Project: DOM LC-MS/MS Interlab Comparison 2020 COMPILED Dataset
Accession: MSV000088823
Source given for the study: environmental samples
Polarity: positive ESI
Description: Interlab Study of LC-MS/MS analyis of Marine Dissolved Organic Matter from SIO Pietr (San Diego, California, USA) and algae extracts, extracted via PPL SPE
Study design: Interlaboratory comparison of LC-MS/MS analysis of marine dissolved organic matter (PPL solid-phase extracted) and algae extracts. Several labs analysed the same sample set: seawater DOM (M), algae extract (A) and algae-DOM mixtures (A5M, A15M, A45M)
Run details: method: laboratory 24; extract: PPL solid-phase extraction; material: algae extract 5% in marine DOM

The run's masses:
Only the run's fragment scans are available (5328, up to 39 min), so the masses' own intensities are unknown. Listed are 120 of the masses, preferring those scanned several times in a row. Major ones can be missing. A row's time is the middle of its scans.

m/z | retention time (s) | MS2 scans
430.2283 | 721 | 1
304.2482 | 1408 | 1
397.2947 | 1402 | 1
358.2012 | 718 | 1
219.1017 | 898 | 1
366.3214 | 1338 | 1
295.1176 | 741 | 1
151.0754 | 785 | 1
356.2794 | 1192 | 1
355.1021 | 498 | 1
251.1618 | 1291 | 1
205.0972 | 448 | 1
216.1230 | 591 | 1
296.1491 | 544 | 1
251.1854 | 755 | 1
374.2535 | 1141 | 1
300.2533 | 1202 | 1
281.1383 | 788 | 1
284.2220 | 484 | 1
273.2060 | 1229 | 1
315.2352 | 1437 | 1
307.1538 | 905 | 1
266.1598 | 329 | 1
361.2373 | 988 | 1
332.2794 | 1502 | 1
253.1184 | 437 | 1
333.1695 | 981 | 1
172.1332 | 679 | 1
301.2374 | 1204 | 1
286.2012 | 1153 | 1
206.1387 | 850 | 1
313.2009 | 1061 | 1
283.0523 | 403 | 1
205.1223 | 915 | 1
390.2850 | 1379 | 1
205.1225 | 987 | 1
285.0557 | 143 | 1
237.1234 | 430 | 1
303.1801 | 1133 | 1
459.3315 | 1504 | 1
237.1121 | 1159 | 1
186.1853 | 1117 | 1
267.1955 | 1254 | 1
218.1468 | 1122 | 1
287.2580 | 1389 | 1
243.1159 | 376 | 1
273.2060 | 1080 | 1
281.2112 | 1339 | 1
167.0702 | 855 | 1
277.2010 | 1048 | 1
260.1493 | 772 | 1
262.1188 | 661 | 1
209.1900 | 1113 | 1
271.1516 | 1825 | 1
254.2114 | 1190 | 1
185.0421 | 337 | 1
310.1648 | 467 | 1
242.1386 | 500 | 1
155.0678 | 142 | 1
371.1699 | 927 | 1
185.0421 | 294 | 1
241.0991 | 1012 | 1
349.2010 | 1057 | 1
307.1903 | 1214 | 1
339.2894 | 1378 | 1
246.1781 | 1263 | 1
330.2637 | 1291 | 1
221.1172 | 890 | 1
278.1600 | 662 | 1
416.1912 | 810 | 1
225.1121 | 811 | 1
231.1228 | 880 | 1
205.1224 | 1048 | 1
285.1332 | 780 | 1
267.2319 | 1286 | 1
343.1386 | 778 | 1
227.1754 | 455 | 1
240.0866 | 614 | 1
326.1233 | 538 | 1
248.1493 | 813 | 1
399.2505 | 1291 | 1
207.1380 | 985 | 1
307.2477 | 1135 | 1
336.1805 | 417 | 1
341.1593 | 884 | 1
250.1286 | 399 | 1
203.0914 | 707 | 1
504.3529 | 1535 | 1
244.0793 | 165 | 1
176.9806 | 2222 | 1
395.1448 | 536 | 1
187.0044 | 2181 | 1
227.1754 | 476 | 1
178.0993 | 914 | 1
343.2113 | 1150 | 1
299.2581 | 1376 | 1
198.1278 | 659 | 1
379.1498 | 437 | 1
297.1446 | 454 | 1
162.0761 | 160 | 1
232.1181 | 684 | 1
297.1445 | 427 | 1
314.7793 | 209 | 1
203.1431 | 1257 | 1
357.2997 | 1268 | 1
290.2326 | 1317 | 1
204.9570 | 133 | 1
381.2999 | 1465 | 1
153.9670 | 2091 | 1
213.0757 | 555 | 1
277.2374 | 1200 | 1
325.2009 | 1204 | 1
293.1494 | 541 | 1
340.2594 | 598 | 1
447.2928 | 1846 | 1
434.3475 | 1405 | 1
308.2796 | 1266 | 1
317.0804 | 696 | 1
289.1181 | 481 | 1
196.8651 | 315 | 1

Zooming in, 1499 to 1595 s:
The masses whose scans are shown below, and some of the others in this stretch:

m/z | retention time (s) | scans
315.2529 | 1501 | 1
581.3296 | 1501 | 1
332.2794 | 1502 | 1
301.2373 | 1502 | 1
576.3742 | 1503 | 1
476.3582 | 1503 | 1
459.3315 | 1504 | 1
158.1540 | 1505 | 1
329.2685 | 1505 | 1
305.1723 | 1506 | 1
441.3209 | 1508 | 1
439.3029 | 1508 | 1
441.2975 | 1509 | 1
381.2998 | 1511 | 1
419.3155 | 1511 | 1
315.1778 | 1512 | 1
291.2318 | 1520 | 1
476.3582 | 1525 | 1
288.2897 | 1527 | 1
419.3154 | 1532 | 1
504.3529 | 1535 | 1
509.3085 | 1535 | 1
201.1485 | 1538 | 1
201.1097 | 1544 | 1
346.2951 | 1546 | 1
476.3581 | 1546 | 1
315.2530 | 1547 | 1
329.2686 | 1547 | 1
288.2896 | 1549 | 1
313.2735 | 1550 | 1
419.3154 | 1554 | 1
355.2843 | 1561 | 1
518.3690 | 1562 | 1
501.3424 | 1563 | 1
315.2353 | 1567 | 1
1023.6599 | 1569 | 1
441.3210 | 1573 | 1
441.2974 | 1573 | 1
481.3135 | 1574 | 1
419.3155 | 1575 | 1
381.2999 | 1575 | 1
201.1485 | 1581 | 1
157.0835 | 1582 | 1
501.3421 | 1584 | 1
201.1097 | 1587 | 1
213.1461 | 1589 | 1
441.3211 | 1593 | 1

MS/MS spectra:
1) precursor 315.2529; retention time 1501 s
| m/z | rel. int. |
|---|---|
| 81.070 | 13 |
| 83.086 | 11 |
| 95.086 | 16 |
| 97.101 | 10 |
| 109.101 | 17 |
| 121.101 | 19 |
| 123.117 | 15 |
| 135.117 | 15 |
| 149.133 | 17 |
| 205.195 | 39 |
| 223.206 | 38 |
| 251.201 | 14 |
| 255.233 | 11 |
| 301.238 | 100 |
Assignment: Likely formula C18H34O4 ([M+H]+, ion C18H35O4+).
Peak assignments:
  81.070 C6H9+
  83.086 C6H11+
  95.086 C7H11+
  97.101 C7H13+
  109.101 C8H13+
  121.101 C9H13+
  123.117 C9H15+
  135.117 C10H15+
  149.133 C11H17+
  205.195 C15H25+
  223.206 C15H27O+ (C3H8O3 lost)
  251.201 C16H27O2+
  255.233 C16H31O2+ (C2H4O2 lost)
  301.238 C17H33O4+ (CH2 lost)

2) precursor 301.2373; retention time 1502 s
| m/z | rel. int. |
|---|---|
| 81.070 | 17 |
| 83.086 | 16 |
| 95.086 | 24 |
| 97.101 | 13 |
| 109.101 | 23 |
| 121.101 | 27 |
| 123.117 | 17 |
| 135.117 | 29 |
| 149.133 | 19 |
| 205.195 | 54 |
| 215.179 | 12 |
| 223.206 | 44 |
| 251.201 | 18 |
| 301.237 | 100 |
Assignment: Composition C17H33O4+; not identified further.
Peak assignments:
  81.070 C6H9+
  83.086 C6H11+
  95.086 C7H11+
  97.101 C7H13+
  109.101 C8H13+
  121.101 C9H13+
  123.117 C9H15+
  135.117 C10H15+
  149.133 C11H17+
  205.195 C15H25+
  215.179 C16H23+
  223.206 C15H27O+ (C2H6O3 lost)
  251.201 C16H27O2+
  301.237 C17H33O4+ precursor

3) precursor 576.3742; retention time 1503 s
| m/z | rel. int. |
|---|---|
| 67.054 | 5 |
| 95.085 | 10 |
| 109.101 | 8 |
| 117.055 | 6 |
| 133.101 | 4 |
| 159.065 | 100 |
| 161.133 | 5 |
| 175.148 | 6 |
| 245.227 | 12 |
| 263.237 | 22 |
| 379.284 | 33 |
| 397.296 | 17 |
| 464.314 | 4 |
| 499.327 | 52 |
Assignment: Tentatively 2,3-diacetyloxypropyl 9,10-diacetyloxyoctadecanoate, CCCCCCCCC(OC(C)=O)C(CCCCCCCC(=O)OCC(COC(C)=O)OC(C)=O)OC(C)=O or a related isomer (C29H50O10, [M+NH4]+).
Peak assignments:
  67.054 C5H7+
  95.085 C7H11+
  109.101 C8H13+
  117.055 C5H9O3+
  133.101 C10H13+
  159.065 C7H11O4+
  161.133 C12H17+
  175.148 C13H19+
  245.227 C18H29+
  263.237 C18H31O+
  379.284 C23H39O4+
  397.296 C23H41O5+
  499.327 C27H47O8+ (C2H7NO2 lost)
Possible structures for C29H50O10 [M+NH4]+ (probability):
  2,3-diacetyloxypropyl 9,10-diacetyloxyoctadecanoate, CCCCCCCCC(OC(C)=O)C(CCCCCCCC(=O)OCC(COC(C)=O)OC(C)=O)OC(C)=O (0.30)
  1,3-diacetyloxypropan-2-yl 9,10-diacetyloxyoctadecanoate, CCCCCCCCC(OC(C)=O)C(CCCCCCCC(=O)OC(COC(C)=O)COC(C)=O)OC(C)=O (0.06)
  other (0.64)

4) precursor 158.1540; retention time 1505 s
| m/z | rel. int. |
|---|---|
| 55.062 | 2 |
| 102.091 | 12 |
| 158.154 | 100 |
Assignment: Likely formula C9H19NO ([M+H]+, ion C9H20NO+). A better scan would help confirm this.
Peak assignments:
  102.091 C5H12NO+ (C4H8 lost)
  158.154 C9H20NO+ precursor

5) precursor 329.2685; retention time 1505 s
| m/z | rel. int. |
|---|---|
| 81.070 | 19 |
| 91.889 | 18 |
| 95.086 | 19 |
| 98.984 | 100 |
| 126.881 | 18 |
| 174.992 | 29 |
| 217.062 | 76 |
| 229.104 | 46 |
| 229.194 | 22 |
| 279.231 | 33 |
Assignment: Tentative composition C19H37O4+. This ion alone may not settle the call.

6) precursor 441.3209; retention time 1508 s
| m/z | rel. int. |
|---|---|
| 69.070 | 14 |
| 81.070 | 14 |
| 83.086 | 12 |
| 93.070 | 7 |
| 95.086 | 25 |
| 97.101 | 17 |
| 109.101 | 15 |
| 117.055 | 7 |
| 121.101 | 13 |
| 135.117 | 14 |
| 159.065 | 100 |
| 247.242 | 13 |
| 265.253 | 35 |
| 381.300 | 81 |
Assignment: Likely formula C25H44O6 ([M+H]+, ion C25H45O6+). Class: Glycerolipids.
Peak assignments:
  69.070 C5H9+
  81.070 C6H9+
  83.086 C6H11+
  93.070 C7H9+
  95.086 C7H11+
  97.101 C7H13+
  109.101 C8H13+
  117.055 C5H9O3+
  121.101 C9H13+
  135.117 C10H15+
  159.065 C7H11O4+
  247.242 C18H31+
  265.253 C18H33O+
  381.300 C23H41O4+ (C2H4O2 lost)

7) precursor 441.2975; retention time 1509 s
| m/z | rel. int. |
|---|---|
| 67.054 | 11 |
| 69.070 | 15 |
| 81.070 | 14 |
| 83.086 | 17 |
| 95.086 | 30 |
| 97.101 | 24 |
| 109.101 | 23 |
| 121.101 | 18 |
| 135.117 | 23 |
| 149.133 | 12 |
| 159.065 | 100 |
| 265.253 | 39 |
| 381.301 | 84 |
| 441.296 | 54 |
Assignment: Tentatively Diisononyl phthalate, CC(C)CCCCCCOC(=O)c1ccccc1C(=O)OCCCCCCC(C)C or a related isomer (C26H42O4, [M+Na]+). Class: Benzene and substituted derivatives. This ion alone may not settle the call.
Peak assignments:
  67.054 C5H7+
  69.070 C5H9+
  81.070 C6H9+
  83.086 C6H11+
  95.086 C7H11+
  97.101 C7H13+
  109.101 C8H13+
  121.101 C9H13+
  135.117 C10H15+
  149.133 C11H17+
  159.065 C7H11O4+
  265.253 C18H33O+
  381.301 C23H41O4+ (C3HNa lost)
  441.296 C26H42NaO4+ precursor

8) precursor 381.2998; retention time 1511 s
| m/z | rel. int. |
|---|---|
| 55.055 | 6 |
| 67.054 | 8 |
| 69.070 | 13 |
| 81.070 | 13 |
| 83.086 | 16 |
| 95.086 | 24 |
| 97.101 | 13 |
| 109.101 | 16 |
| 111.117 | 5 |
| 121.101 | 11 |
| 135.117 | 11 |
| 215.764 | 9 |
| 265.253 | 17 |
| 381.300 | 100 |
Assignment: Composition C23H41O4+; not identified further. Class: Glycerolipids.
Peak assignments:
  55.055 C4H7+
  67.054 C5H7+
  69.070 C5H9+
  81.070 C6H9+
  83.086 C6H11+
  95.086 C7H11+
  97.101 C7H13+
  109.101 C8H13+
  111.117 C8H15+
  121.101 C9H13+
  135.117 C10H15+
  265.253 C18H33O+
  381.300 C23H41O4+ precursor

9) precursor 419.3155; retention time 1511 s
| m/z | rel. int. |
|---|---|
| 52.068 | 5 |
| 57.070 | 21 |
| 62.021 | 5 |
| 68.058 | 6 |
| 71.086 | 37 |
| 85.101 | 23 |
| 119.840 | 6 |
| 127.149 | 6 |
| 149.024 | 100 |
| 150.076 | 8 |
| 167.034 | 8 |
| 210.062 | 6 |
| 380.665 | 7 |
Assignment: Candidate ion formulas, none certain: C26H43O4+, score 0.84. If C26H43O4+: peaks explained: 167.034 C8H7O4+, 149.024 C8H5O3+, 127.149 C9H19+, 85.101 C6H13+, 71.086 C5H11+, 57.070 C4H9+. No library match. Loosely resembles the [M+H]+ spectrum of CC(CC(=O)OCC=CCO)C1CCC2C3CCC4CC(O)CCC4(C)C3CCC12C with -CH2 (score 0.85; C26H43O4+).

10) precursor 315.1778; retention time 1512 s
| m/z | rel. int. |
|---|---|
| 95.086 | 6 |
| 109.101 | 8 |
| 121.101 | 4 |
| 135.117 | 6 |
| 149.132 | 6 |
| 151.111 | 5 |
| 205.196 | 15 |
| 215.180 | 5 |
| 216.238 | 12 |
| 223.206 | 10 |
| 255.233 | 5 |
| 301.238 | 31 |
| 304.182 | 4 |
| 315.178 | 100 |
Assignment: By mass alone: 149.132 C11H17+, 135.117 C10H15+, 121.101 C9H13+, 109.101 C8H13+, 95.086 C7H11+. No confident formula. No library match.

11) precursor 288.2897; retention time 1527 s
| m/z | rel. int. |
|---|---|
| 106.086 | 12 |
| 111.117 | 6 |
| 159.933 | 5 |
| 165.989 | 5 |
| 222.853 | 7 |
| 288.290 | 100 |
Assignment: Composition C17H38NO2+; not identified further.

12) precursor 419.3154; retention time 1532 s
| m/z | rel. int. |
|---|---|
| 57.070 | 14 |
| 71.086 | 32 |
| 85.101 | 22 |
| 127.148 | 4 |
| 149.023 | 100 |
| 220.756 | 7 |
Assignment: Candidate ion formulas, none certain: C26H43O4+, score 0.81. Top candidate: [M+H]+ of C26H42O4. If C26H43O4+: fragment formulas: 149.023 C8H5O3+, 127.148 C9H19+, 85.101 C6H13+, 71.086 C5H11+, 57.070 C4H9+. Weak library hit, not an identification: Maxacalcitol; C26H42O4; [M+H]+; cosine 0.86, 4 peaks. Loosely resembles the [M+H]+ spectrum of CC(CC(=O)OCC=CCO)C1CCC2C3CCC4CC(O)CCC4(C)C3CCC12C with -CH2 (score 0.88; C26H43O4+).

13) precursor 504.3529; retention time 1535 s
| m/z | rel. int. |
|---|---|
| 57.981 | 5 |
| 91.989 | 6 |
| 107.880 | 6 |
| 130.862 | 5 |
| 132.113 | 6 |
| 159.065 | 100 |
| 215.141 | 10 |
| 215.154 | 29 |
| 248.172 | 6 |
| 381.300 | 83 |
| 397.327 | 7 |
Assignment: Likely formula C26H46O8 ([M+NH4]+, ion C26H50NO8+). A better scan would help confirm this.
Peak assignments:
  159.065 C7H11O4+
  381.300 C23H41O4+

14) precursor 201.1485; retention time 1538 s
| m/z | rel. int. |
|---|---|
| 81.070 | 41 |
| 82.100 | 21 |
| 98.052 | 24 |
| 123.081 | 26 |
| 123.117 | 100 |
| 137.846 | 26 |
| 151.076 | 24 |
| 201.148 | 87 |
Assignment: Likely formula C11H20O3 ([M+H]+, ion C11H21O3+).
Peak assignments:
  81.070 C6H9+
  123.081 C8H11O+
  123.117 C9H15+ (C2H6O3 lost)
  201.148 C11H21O3+ precursor

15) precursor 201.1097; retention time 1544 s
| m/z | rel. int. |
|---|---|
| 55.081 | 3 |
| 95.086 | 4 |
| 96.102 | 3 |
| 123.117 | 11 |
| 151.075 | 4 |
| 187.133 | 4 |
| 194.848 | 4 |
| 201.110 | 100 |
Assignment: Tentative composition C8H18NaO4+. This spectrum alone may not be enough to confirm it.

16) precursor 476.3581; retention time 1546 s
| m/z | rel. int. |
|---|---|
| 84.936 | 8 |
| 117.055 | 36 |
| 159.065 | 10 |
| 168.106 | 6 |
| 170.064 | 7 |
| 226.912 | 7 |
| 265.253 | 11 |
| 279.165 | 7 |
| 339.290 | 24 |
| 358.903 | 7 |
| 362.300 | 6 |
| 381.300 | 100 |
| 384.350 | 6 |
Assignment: Likely formula C25H46O7 ([M+NH4]+, ion C25H50NO7+).
Peak assignments:
  117.055 C5H9O3+
  159.065 C7H11O4+
  265.253 C18H33O+
  339.290 C21H39O3+
  381.300 C23H41O4+
Possible structures for C25H46O7 [M+NH4]+ (probability):
  CCCCCCCCCCCCCCCC(CC(=O)OC(CO)COC(C)=O)OC(C)=O (0.09)
  other (0.91)

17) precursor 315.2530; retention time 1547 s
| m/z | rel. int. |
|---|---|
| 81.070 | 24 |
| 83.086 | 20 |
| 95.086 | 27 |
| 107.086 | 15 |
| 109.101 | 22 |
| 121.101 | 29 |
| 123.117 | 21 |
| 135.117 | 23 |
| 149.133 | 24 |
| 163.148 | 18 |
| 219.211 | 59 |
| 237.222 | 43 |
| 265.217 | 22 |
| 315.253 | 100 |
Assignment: Composition C18H35O4+; not identified further.
Peak assignments:
  81.070 C6H9+
  83.086 C6H11+
  95.086 C7H11+
  107.086 C8H11+
  109.101 C8H13+
  121.101 C9H13+
  123.117 C9H15+
  135.117 C10H15+
  149.133 C11H17+
  163.148 C12H19+
  219.211 C16H27+
  237.222 C16H29O+ (C2H6O3 lost)
  265.217 C17H29O2+
  315.253 C18H35O4+ precursor

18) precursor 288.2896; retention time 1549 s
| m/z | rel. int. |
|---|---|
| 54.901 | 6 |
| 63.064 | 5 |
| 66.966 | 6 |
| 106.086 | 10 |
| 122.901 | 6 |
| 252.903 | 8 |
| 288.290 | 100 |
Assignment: Composition C17H38NO2+; not identified further.

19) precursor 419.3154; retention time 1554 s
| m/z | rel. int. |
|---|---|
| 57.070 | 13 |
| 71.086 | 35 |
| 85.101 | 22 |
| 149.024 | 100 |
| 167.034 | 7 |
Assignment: Candidate ion formulas, none certain: C26H43O4+, score 0.82. Top candidate: [M+H]+ of C26H42O4. If C26H43O4+: peaks explained: 167.034 C8H7O4+, 149.024 C8H5O3+, 85.101 C6H13+, 71.086 C5H11+, 57.070 C4H9+. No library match.

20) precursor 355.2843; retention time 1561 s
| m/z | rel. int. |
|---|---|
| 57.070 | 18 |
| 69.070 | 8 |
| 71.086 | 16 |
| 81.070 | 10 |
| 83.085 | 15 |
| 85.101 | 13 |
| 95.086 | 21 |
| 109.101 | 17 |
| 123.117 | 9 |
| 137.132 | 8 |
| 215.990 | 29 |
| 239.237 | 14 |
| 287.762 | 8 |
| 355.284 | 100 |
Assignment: Composition C21H39O4+; not identified further. Class: Glycerolipids.
Peak assignments:
  57.070 C4H9+
  69.070 C5H9+
  71.086 C5H11+
  81.070 C6H9+
  83.085 C6H11+
  85.101 C6H13+
  95.086 C7H11+
  109.101 C8H13+
  123.117 C9H15+
  137.132 C10H17+
  239.237 C16H31O+
  355.284 C21H39O4+ precursor

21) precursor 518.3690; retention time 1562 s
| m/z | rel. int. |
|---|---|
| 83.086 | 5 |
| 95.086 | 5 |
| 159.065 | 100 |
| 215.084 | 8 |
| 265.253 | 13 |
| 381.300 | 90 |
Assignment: Tentatively 2,3-diacetyloxypropyl 9-acetyloxyoctadecanoate, CCCCCCCCCC(CCCCCCCC(=O)OCC(COC(C)=O)OC(C)=O)OC(C)=O or a related isomer (C27H48O8, [M+NH4]+).
Peak assignments:
  83.086 C6H11+
  95.086 C7H11+
  159.065 C7H11O4+
  265.253 C18H33O+
  381.300 C23H41O4+

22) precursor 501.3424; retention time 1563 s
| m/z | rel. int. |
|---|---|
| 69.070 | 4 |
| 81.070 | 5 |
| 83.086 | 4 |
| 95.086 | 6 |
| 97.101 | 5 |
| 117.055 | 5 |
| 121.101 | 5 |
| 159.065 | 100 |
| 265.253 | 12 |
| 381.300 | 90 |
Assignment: Appears at about the same time as scan 21, and together they fit one molecule, C27H48O8, as [M+NH4]+ there and [M+H]+ here. That would make the ion C27H49O8+.
Peak assignments:
  69.070 C5H9+
  81.070 C6H9+
  83.086 C6H11+
  95.086 C7H11+
  97.101 C7H13+
  117.055 C5H9O3+
  121.101 C9H13+
  159.065 C7H11O4+
  265.253 C18H33O+
  381.300 C23H41O4+

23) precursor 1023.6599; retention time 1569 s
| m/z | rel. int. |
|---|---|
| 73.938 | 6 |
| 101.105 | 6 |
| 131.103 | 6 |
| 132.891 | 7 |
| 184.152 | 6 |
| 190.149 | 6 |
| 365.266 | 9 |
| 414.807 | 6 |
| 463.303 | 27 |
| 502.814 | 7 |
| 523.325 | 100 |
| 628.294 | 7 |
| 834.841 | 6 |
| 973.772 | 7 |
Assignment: Tentative composition C54H96NaO16+. This ion alone may not settle the call. Much of the strong signal is not assigned to this ion.

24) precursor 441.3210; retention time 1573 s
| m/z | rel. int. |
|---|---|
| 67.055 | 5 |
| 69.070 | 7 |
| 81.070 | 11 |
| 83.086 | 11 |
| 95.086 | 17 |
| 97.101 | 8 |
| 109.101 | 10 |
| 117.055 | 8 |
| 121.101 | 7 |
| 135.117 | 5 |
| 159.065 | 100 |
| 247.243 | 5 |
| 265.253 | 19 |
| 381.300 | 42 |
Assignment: Likely formula C25H44O6 ([M+H]+, ion C25H45O6+). Class: Glycerolipids.
Peak assignments:
  67.055 C5H7+
  69.070 C5H9+
  81.070 C6H9+
  83.086 C6H11+
  95.086 C7H11+
  97.101 C7H13+
  109.101 C8H13+
  117.055 C5H9O3+
  121.101 C9H13+
  135.117 C10H15+
  159.065 C7H11O4+
  247.243 C18H31+
  265.253 C18H33O+
  381.300 C23H41O4+ (C2H4O2 lost)

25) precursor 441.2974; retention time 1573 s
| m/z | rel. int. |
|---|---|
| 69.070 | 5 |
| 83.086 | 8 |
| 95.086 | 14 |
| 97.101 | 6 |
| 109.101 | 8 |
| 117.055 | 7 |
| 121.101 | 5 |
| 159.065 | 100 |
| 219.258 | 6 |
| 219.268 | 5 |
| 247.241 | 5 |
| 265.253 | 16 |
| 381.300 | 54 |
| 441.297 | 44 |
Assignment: Tentatively Diisononyl phthalate, CC(C)CCCCCCOC(=O)c1ccccc1C(=O)OCCCCCCC(C)C or a related isomer (C26H42O4, [M+Na]+). Class: Benzene and substituted derivatives. This ion alone may not settle the call.
Peak assignments:
  69.070 C5H9+
  83.086 C6H11+
  95.086 C7H11+
  97.101 C7H13+
  109.101 C8H13+
  117.055 C5H9O3+
  121.101 C9H13+
  159.065 C7H11O4+
  247.241 C18H31+
  265.253 C18H33O+
  381.300 C23H41O4+ (C3HNa lost)
  441.297 C26H42NaO4+ precursor

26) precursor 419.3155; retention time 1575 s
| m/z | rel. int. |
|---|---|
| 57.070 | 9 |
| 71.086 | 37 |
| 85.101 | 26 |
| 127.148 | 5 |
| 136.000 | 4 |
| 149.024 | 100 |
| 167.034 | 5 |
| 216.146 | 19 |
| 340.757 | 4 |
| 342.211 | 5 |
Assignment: Candidate ion formulas, none certain: C26H43O4+, score 0.78. Top candidate: [M+H]+ of C26H42O4. If C26H43O4+: assigned ions: 167.034 C8H7O4+, 149.024 C8H5O3+, 127.148 C9H19+, 85.101 C6H13+, 71.086 C5H11+, 57.070 C4H9+. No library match.

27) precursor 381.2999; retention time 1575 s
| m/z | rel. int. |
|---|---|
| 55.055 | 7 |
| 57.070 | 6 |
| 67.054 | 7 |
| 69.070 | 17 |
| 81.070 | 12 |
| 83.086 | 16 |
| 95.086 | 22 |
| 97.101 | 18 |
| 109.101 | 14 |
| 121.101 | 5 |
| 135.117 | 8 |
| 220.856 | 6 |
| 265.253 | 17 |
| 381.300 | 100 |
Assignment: Tentative composition C23H41O4+.
Peak assignments:
  55.055 C4H7+
  57.070 C4H9+
  67.054 C5H7+
  69.070 C5H9+
  81.070 C6H9+
  83.086 C6H11+
  95.086 C7H11+
  97.101 C7H13+
  109.101 C8H13+
  121.101 C9H13+
  135.117 C10H15+
  265.253 C18H33O+
  381.300 C23H41O4+ precursor

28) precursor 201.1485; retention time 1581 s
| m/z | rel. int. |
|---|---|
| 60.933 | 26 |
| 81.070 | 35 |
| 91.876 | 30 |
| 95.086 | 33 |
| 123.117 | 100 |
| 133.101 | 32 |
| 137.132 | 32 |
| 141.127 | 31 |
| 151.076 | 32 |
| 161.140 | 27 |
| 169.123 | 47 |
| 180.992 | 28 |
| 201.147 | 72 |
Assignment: Likely formula C11H20O3 ([M+H]+, ion C11H21O3+).
Peak assignments:
  81.070 C6H9+
  95.086 C7H11+
  123.117 C9H15+ (C2H6O3 lost)
  133.101 C10H13+
  137.132 C10H17+ (CH2O2 + H2O lost)
  141.127 C9H17O+ (C2H4O2 lost)
  169.123 C10H17O2+ (CH4O lost)
  201.147 C11H21O3+ precursor

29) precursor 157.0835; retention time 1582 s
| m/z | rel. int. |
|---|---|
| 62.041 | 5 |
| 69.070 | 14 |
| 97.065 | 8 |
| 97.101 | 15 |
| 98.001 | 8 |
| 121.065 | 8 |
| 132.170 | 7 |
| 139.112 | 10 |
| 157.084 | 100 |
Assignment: Tentative composition C6H14NaO3+. This spectrum alone may not be enough to confirm it.

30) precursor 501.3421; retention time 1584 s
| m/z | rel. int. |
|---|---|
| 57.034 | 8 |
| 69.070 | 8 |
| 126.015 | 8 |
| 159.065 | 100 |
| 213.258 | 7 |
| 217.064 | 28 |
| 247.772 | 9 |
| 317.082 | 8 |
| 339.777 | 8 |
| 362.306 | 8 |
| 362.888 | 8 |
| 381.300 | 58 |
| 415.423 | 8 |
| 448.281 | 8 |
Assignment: Likely formula C27H48O8 ([M+H]+, ion C27H49O8+).
Peak assignments:
  57.034 C3H5O+
  69.070 C5H9+
  159.065 C7H11O4+
  213.258 C15H33+
  381.300 C23H41O4+
Possible structures for C27H48O8 [M+H]+ (probability):
  2,3-diacetyloxypropyl 12-acetyloxyoctadecanoate, CCCCCCC(CCCCCCCCCCC(=O)OCC(COC(C)=O)OC(C)=O)OC(C)=O (0.25)
  CCCCCCCC(CCCCCCCCCC(=O)OCC(COC(C)=O)OC(C)=O)OC(C)=O (0.06)
  2,3-diacetyloxypropyl 3-acetyloxyoctadecanoate, CCCCCCCCCCCCCCCC(CC(=O)OCC(COC(C)=O)OC(C)=O)OC(C)=O (0.05)
  2,3-diacetyloxypropyl 9-acetyloxyoctadecanoate, CCCCCCCCCC(CCCCCCCC(=O)OCC(COC(C)=O)OC(C)=O)OC(C)=O (0.04)
  other (0.60)

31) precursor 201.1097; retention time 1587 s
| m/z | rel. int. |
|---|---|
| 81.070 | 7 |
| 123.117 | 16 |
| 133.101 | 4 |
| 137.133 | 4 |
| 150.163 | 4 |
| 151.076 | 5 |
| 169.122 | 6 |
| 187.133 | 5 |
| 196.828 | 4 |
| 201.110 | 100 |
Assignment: Tentative composition C8H18NaO4+. This spectrum alone may not be enough to confirm it.

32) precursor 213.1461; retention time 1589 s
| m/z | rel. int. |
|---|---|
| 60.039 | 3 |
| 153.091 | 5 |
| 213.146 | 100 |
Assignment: Composition C10H22NaO3+; not identified further. This ion alone may not settle the call.

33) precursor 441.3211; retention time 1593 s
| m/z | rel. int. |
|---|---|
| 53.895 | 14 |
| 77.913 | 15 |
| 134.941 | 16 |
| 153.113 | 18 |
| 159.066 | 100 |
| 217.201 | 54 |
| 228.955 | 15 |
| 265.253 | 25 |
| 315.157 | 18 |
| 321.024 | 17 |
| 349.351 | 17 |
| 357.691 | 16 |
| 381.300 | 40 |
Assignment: Tentative composition C25H45O6+.

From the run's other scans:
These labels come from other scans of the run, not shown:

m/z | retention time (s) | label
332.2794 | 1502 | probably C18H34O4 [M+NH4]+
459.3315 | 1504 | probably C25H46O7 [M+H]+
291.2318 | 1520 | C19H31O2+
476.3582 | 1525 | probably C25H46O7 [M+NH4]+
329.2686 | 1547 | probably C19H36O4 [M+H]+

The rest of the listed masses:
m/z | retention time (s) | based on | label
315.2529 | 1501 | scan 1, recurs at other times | probably C18H34O4 [M+H]+ (perhaps background, or a peak's tail)
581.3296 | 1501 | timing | probably [M+Na]+ of the molecule that gives 576.3742 (C29H50O10)
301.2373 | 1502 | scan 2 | C17H33O4+
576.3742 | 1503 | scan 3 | tentatively 2,3-diacetyloxypropyl 9,10-diacetyloxyoctadecanoate or an isomer, C29H50O10 [M+NH4]+
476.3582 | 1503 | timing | probably [M+NH4]+ of the molecule that gives 459.3315 (C25H46O7)
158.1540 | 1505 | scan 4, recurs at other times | probably C9H19NO [M+H]+ (perhaps background, or a peak's tail)
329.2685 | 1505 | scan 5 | tentatively C19H37O4+
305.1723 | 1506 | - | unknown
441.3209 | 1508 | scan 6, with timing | probably [M+H-H2O]+ of the molecule that gives 459.3315 (C25H46O7)
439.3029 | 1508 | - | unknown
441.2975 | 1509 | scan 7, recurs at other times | tentatively Diisononyl phthalate or an isomer, C26H42O4 [M+Na]+, usually a lab contaminant (perhaps background, or a peak's tail)
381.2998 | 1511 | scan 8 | C23H41O4+
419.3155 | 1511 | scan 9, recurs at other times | unknown (perhaps background, or a peak's tail)
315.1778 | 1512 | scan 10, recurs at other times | unknown (perhaps background, or a peak's tail)
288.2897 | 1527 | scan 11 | probably C17H38NO2+
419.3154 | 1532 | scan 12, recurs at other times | unknown (perhaps background, or a peak's tail)
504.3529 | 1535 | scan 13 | probably C26H46O8 [M+NH4]+
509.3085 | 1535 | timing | probably [M+Na]+ of the molecule that gives 504.3529 (C26H46O8)
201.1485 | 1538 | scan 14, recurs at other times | probably C11H20O3 [M+H]+ (perhaps background, or a peak's tail)
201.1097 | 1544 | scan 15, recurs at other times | tentatively C8H18NaO4+ (perhaps background, or a peak's tail)
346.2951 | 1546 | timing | probably [M+NH4]+ of the molecule that gives 329.2686 (C19H36O4)
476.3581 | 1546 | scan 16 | probably C25H46O7 [M+NH4]+
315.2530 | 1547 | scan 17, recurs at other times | C18H35O4+ (perhaps background, or a peak's tail)
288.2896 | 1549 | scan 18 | probably C17H38NO2+
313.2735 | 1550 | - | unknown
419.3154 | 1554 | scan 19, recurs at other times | unknown (perhaps background, or a peak's tail)
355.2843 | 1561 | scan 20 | C21H39O4+
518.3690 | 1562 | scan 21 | tentatively 2,3-diacetyloxypropyl 9-acetyloxyoctadecanoate or an isomer, C27H48O8 [M+NH4]+
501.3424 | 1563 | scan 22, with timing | probably [M+H]+ of the molecule that gives 518.3690 (C27H48O8)
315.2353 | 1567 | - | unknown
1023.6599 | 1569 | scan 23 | tentatively C54H96NaO16+ (the spectrum may be mixed)
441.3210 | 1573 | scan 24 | probably C25H44O6 [M+H]+
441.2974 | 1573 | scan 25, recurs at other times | tentatively Diisononyl phthalate or an isomer, C26H42O4 [M+Na]+, usually a lab contaminant (perhaps background, or a peak's tail)
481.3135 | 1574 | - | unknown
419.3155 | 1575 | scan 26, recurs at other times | unknown (perhaps background, or a peak's tail)
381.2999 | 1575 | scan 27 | tentatively C23H41O4+
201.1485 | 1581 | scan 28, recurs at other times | probably C11H20O3 [M+H]+ (perhaps background, or a peak's tail)
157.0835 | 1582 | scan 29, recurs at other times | tentatively C6H14NaO3+ (perhaps background, or a peak's tail)
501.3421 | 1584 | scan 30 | probably C27H48O8 [M+H]+
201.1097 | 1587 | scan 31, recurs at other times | tentatively C8H18NaO4+ (perhaps background, or a peak's tail)
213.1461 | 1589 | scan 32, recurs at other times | probably C10H22NaO3+ (perhaps background, or a peak's tail)
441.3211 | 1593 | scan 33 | tentatively C25H45O6+

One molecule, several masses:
- At 1503 s, 2 masses probably come from one molecule, tentatively 2,3-diacetyloxypropyl 9,10-diacetyloxyoctadecanoate or an isomer (C29H50O10): 576.3742 [M+NH4]+ and 581.3296 [M+Na]+.
- At 1504 s, 3 masses probably come from one molecule, C25H46O7: 459.3315 [M+H]+, 476.3582 [M+NH4]+ and 441.3209 [M+H-H2O]+.
- At 1535 s, 2 masses probably come from one molecule, C26H46O8: 504.3529 [M+NH4]+ and 509.3085 [M+Na]+.
- At 1547 s, 2 masses probably come from one molecule, C19H36O4: 329.2686 [M+H]+ and 346.2951 [M+NH4]+.
- At 1562 s, 2 masses probably come from one molecule, tentatively 2,3-diacetyloxypropyl 9-acetyloxyoctadecanoate or an isomer (C27H48O8): 518.3690 [M+NH4]+ and 501.3424 [M+H]+.